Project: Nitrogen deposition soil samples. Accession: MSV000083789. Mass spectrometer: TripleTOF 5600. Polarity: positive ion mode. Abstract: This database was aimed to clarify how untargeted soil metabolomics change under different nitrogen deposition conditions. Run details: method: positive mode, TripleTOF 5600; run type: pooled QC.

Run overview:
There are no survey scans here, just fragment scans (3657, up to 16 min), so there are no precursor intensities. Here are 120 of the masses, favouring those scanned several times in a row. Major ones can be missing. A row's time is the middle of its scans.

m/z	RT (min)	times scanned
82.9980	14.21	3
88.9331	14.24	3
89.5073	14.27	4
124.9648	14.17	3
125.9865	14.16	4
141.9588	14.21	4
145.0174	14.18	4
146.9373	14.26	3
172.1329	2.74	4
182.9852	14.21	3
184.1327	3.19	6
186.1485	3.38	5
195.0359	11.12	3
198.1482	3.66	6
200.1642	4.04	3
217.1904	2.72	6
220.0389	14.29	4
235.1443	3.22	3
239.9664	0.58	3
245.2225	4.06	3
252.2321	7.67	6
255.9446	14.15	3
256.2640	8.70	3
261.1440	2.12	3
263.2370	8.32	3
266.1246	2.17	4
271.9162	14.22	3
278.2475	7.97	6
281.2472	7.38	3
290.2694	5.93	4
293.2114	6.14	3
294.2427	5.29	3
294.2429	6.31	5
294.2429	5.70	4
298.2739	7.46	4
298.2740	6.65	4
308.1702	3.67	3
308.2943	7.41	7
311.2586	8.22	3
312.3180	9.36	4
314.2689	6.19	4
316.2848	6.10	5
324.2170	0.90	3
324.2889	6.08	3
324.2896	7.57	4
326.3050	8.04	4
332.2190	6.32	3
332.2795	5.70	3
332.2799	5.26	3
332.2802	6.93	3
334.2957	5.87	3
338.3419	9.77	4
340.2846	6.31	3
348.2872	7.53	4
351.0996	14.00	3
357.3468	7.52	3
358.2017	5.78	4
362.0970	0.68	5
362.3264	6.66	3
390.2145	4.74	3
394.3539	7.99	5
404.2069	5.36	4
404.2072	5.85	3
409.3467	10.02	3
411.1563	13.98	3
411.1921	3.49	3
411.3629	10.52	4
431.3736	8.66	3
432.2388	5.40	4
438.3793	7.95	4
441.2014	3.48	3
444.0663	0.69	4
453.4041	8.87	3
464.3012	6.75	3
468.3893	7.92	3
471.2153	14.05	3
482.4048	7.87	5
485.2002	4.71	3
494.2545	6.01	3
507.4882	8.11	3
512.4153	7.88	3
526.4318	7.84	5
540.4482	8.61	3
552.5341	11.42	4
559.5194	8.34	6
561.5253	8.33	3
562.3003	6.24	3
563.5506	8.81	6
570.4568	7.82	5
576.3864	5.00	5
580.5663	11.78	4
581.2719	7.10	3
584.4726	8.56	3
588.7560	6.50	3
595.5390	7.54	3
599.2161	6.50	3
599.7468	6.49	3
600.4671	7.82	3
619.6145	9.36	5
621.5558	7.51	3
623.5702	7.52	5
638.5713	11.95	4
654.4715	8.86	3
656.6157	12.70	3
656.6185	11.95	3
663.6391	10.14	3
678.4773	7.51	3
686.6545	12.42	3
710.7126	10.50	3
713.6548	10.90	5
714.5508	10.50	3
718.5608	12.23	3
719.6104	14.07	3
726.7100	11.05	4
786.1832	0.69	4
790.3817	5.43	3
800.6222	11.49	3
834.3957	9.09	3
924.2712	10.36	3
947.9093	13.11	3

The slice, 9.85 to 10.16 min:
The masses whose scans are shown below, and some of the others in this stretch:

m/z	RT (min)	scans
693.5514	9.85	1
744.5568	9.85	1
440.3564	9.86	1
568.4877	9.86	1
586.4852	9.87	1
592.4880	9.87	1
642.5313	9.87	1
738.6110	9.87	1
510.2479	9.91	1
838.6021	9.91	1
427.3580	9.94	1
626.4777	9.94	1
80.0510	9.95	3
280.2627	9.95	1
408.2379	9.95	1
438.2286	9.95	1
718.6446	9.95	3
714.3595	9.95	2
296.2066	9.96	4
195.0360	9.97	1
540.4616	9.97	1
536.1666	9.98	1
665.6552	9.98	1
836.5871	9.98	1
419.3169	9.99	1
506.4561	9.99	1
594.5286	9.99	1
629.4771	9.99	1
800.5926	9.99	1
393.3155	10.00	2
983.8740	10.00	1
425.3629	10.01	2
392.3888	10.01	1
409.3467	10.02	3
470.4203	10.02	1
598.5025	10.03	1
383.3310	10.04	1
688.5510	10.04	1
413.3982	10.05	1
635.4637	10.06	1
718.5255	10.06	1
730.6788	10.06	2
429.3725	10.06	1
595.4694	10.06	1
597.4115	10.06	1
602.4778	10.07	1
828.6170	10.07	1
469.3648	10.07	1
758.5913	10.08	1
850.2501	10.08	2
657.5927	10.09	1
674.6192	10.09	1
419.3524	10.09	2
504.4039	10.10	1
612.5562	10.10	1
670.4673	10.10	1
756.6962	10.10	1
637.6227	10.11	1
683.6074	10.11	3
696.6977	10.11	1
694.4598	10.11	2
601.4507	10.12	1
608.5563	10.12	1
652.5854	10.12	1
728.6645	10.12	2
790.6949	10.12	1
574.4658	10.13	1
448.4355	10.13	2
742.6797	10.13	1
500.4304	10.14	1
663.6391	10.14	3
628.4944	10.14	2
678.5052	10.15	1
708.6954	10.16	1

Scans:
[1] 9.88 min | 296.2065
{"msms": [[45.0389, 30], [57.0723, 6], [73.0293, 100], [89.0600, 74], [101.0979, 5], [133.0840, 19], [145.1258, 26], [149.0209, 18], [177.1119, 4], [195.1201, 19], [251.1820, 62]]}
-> Low-mass fragments fit 89.0600 C4H9O2+, 73.0293 C3H5O2+.

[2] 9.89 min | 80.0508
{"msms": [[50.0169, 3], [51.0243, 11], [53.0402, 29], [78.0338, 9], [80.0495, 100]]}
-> Composition C5H6N+; not identified further.

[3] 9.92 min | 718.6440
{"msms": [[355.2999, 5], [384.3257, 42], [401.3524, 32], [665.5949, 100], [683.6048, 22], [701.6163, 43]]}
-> Ion C44H84N3O4+, likely [M+NH4]+ of C44H80N2O4; structure open.
Peaks: 701.6163 = C44H81N2O4+ | 683.6048 = C44H79N2O3+ | 665.5949 = C44H77N2O2+ | 401.3524 = C26H45N2O+ | 384.3257 = C26H42NO+ | 355.2999 = C25H39O+

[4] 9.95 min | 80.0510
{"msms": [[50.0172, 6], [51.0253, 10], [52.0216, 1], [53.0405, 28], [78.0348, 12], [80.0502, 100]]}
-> Composition C5H6N+; not identified further.

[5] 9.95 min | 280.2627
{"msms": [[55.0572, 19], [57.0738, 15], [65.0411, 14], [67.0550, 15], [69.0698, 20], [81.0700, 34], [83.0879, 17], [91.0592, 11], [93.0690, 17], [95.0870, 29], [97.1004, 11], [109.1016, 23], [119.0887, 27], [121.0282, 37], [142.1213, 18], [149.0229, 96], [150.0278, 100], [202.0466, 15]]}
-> Ion formula probably C18H34NO+. This scan alone may not settle the call. Much of the strong signal is not assigned to this ion.

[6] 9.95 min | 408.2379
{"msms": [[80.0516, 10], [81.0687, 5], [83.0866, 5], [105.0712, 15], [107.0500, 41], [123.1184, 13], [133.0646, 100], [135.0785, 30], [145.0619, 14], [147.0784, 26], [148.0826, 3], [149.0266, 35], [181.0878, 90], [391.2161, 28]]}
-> Ion formula probably C22H34NO6+. This ion alone may not settle the call.
Peaks: 181.0878 = C13H11N+• | 133.0646 = C9H9O+ | 107.0500 = C7H7O+ | 83.0866 = C6H11+

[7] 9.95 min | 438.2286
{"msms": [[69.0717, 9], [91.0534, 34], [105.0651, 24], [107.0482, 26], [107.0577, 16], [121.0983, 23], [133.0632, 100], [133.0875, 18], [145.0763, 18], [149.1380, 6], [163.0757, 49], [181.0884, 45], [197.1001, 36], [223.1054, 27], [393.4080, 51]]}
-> Ion formula probably C26H32NO5+. This scan alone may not settle the call.

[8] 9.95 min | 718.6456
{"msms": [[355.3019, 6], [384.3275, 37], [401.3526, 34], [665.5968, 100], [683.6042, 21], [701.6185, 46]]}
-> Ion C44H84N3O4+, likely [M+NH4]+ of C44H80N2O4; structure open.
Peaks: 701.6185 = C44H81N2O4+ | 683.6042 = C44H79N2O3+ | 665.5968 = C44H77N2O2+ | 401.3526 = C26H45N2O+ | 384.3275 = C26H42NO+ | 355.3019 = C25H39O+

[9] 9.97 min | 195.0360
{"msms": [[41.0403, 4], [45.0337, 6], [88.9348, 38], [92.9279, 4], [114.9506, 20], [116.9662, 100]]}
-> Likely inorganic or metal-containing ion.

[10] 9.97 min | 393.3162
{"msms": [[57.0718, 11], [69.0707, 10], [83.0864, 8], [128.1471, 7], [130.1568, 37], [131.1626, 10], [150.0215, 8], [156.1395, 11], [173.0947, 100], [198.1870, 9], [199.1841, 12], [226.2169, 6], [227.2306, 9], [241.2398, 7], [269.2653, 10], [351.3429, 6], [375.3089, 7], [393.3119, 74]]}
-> Composition C28H41O+; not identified further. This scan alone may not settle the call.

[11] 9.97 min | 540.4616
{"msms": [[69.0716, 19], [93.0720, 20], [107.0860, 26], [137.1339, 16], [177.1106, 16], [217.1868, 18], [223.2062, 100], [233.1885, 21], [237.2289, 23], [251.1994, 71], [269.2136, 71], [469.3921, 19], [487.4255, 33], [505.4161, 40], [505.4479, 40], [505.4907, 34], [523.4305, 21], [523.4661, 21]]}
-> Ion formula probably C32H62NO5+.
Peaks: 505.4479 = C32H59NO3+• | 269.2136 = C19H27N+• | 251.1994 = C16H27O2+ | 233.1885 = C16H25O+ | 223.2062 = C15H27O+ | 107.0860 = C8H11+
Ranked candidates for C32H61NO5 [M+H]+: 2-(7-octadecanoyloxydodecanoylamino)acetic acid, CCCCCCCCCCCCCCCCCC(=O)OC(CCCCC)CCCCCC(=O)NCC(=O)O (0.05) | 2-(8-tetradecanoyloxyhexadecanoylamino)acetic acid, CCCCCCCCCCCCCC(=O)OC(CCCCCCCC)CCCCCCC(=O)NCC(=O)O (0.04) | 2-(8-pentadecanoyloxypentadecanoylamino)acetic acid, CCCCCCCCCCCCCCC(=O)OC(CCCCCCC)CCCCCCC(=O)NCC(=O)O (0.03) | not listed (0.88)

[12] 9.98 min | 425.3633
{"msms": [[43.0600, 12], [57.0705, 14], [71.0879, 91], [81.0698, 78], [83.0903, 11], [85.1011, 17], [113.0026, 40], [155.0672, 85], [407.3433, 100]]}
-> Tentatively DINCH, CC(C)CCCCCCOC(=O)C1CCCCC1C(=O)OCCCCCCC(C)C (C26H48O4, [M+H]+).

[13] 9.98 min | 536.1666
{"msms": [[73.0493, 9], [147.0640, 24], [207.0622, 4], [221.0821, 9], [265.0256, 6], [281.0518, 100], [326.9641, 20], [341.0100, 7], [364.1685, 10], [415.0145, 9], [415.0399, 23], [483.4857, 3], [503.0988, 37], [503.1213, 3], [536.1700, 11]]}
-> Likely siloxane background ion.

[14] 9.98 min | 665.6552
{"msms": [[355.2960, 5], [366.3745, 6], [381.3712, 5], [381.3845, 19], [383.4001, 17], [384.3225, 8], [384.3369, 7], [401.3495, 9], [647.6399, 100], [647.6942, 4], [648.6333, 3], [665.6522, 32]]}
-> Ion C42H85N2O3+, likely [M+H]+ of C42H84N2O3; structure open.

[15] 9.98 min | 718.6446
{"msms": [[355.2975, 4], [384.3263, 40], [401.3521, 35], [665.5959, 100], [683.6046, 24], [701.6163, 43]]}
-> Ion C44H84N3O4+, likely [M+NH4]+ of C44H80N2O4; structure open.
Peaks: 701.6163 = C44H81N2O4+ | 683.6046 = C44H79N2O3+ | 665.5959 = C44H77N2O2+ | 401.3521 = C26H45N2O+ | 384.3263 = C26H42NO+

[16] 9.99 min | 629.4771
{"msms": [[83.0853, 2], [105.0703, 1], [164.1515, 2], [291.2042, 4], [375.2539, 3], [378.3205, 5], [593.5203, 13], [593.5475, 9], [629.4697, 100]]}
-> Low-mass fragments fit 105.0703 C8H9+, 83.0853 C6H11+.

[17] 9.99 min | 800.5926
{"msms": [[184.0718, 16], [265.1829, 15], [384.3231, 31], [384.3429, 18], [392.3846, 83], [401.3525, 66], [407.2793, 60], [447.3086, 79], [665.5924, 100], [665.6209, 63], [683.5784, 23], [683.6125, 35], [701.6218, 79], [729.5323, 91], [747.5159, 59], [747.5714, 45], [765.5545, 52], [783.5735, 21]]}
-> Losses from the precursor: H2O + NH3 to 765.5545.

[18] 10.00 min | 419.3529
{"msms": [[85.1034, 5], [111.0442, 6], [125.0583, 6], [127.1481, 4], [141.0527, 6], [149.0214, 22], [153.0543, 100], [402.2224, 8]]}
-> Ion formula probably C27H47O3+. This scan alone may not settle the call.
Peaks: 153.0543 = C8H9O3+ | 127.1481 = C9H19+ | 111.0442 = C6H7O2+

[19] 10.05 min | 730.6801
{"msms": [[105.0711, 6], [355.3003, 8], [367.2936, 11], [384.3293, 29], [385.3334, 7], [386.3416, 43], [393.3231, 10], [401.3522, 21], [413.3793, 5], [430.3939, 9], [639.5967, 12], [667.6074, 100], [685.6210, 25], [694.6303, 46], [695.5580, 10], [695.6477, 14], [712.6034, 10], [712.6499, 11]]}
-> Losses from the precursor: C2H7N to 685.6210. Low-mass fragments fit 105.0711 C8H9+.

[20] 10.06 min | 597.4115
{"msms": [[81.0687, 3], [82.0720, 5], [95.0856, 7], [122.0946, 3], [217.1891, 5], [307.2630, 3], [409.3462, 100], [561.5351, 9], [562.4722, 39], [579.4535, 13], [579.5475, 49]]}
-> Ion formula probably C35H58NaO6+. This ion alone may not settle the call.

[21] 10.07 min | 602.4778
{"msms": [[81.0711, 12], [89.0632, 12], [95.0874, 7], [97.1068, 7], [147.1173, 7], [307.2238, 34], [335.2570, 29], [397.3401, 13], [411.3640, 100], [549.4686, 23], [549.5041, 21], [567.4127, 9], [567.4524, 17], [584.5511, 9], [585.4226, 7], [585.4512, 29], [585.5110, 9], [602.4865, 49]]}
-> Ion formula probably C37H64NO5+.
Peaks: 585.4512 = C37H61O5+ | 411.3640 = C29H47O+ | 335.2570 = C21H35O3+ | 147.1173 = C11H15+

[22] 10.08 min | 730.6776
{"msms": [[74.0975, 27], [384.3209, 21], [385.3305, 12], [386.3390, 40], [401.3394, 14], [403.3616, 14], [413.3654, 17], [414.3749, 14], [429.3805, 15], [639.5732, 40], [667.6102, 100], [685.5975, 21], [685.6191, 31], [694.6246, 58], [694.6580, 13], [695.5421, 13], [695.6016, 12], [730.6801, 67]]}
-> Losses from the precursor: 2 H2O to 694.6580, C2H7N to 685.6191. Low-mass fragments fit 74.0975 C4H12N+.

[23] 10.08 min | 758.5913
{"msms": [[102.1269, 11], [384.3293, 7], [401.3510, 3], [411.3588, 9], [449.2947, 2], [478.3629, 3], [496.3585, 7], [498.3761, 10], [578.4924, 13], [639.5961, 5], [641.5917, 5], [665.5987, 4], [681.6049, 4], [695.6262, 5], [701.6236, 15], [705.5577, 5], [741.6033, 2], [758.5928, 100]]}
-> Low-mass fragments fit 102.1269 C6H16N+.

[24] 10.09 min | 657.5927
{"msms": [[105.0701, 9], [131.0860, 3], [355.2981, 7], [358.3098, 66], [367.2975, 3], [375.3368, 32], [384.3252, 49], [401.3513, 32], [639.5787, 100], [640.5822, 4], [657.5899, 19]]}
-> Ion formula probably C42H77N2O3+.
Peaks: 657.5899 = precursor | 639.5787 = C42H75N2O2+ | 401.3513 = C26H45N2O+ | 384.3252 = C26H42NO+ | 375.3368 = C24H43N2O+ | 358.3098 = C24H40NO+ | 105.0701 = C8H9+

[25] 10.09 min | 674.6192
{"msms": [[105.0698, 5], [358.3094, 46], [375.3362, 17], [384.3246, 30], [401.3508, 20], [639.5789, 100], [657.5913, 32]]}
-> Ion formula probably C42H80N3O3+. This ion alone may not settle the call.
Peaks: 657.5913 = C42H77N2O3+ | 639.5789 = C42H75N2O2+ | 401.3508 = C26H45N2O+ | 384.3246 = C21H42N3O3+ | 375.3362 = C24H43N2O+ | 358.3094 = C24H40NO+ | 105.0698 = C8H9+

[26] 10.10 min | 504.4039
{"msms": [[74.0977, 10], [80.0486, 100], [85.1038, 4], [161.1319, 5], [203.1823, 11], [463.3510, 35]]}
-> Ion formula probably C31H54NO4+.
Peaks: 161.1319 = C12H17+ | 80.0486 = C5H6N+

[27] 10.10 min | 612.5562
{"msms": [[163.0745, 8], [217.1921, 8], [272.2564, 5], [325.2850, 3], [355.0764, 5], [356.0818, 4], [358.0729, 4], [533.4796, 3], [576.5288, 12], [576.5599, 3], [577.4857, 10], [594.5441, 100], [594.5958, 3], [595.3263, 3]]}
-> Tentatively the lipid Cer 37:1;O4 (C37H73NO5, [M+H]+).
Peaks: 594.5441 = C37H72NO4+ | 163.0745 = C10H11O2+

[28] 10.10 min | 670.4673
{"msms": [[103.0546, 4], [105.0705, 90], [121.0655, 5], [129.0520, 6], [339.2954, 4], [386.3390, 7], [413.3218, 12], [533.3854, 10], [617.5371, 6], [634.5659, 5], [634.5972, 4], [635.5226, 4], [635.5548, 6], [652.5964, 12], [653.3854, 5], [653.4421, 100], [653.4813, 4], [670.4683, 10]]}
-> [M+NH4]+ of C40H60O7; a weak lead is CCCCCCCCCCCCCCCCCC(=O)OCC(O)C1OC(c2ccc(C)cc2)OC2COC(c3ccc(C)cc3)OC21 or something close to it. This scan alone may not settle the call.
Peaks: 670.4683 = precursor | 653.4421 = C40H61O7+ | 533.3854 = C32H53O6+ | 121.0655 = C8H9O+ | 105.0705 = C8H9+

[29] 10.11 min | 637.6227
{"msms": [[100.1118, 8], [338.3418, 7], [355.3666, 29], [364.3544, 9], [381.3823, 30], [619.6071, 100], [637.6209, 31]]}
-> Composition C40H81N2O3+; not identified further.

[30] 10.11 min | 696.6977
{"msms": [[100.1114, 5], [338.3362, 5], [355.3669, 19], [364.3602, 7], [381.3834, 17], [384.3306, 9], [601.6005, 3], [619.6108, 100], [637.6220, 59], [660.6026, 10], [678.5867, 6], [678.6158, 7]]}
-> Likely inorganic or metal-containing ion.

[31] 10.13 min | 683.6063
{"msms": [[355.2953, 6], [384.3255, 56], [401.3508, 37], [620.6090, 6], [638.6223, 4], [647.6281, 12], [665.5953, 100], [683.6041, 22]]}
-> Losses from the precursor: H2O to 665.5953, HCl to 647.6281. Tentative formulas, best first: C44H79N2O3+ 0.32.

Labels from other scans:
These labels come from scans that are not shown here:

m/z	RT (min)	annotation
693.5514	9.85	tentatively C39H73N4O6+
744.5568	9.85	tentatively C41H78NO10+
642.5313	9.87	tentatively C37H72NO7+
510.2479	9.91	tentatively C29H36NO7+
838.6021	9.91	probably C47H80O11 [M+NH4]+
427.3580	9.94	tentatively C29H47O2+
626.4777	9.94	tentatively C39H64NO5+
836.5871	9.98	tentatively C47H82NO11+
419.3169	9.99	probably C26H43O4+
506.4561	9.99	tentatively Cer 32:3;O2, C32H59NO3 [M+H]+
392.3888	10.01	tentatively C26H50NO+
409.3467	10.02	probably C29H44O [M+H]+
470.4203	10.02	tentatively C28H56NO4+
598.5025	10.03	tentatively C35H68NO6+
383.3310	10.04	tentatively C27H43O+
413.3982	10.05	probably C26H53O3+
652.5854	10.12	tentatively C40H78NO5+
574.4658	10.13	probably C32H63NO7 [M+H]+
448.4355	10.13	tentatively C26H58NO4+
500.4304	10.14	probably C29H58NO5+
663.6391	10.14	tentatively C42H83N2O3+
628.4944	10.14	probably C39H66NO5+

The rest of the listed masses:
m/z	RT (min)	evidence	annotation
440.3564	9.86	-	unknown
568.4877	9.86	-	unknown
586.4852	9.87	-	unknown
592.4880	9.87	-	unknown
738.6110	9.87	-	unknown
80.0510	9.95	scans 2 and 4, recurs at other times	probably C5H6N+ (perhaps background, or a peak's tail)
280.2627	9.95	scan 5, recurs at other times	tentatively C18H34NO+ (the spectrum may be mixed) (perhaps background, or a peak's tail)
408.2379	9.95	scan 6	tentatively C22H34NO6+
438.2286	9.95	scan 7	tentatively C26H32NO5+
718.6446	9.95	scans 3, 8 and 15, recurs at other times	probably C44H80N2O4 [M+NH4]+ (perhaps background, or a peak's tail)
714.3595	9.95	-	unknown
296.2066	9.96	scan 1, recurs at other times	unknown (perhaps background, or a peak's tail)
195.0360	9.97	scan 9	probably an inorganic or metal-containing ion
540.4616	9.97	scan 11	tentatively C32H62NO5+
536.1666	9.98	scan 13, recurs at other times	probably a siloxane background ion (perhaps background, or a peak's tail)
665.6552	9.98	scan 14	probably C42H84N2O3 [M+H]+
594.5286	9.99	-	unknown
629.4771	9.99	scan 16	unknown
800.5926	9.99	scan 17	unknown
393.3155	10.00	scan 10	probably C28H41O+
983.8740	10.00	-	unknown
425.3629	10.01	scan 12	tentatively DINCH, C26H48O4 [M+H]+, usually a lab contaminant
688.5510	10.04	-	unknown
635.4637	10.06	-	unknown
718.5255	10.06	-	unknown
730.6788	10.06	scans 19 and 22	unknown
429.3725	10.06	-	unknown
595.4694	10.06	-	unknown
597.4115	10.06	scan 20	tentatively C35H58NaO6+
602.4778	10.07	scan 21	tentatively C37H64NO5+
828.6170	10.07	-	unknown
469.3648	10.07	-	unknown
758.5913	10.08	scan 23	unknown
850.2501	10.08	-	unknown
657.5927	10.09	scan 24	tentatively C42H77N2O3+
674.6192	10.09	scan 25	tentatively C42H80N3O3+
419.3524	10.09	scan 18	tentatively C27H47O3+
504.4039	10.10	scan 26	tentatively C31H54NO4+
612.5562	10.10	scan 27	tentatively Cer 37:1;O4, C37H73NO5 [M+H]+
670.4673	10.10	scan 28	tentatively CCCCCCCCCCCCCCCCCC(=O)OCC(O)C1OC(c2ccc(C)cc2)OC2COC(c3ccc(C)cc3)OC21 or an isomer, C40H60O7 [M+NH4]+, usually a lab contaminant
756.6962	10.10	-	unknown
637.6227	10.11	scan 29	probably C40H81N2O3+
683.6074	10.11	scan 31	unknown
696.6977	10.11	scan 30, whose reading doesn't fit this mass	unknown
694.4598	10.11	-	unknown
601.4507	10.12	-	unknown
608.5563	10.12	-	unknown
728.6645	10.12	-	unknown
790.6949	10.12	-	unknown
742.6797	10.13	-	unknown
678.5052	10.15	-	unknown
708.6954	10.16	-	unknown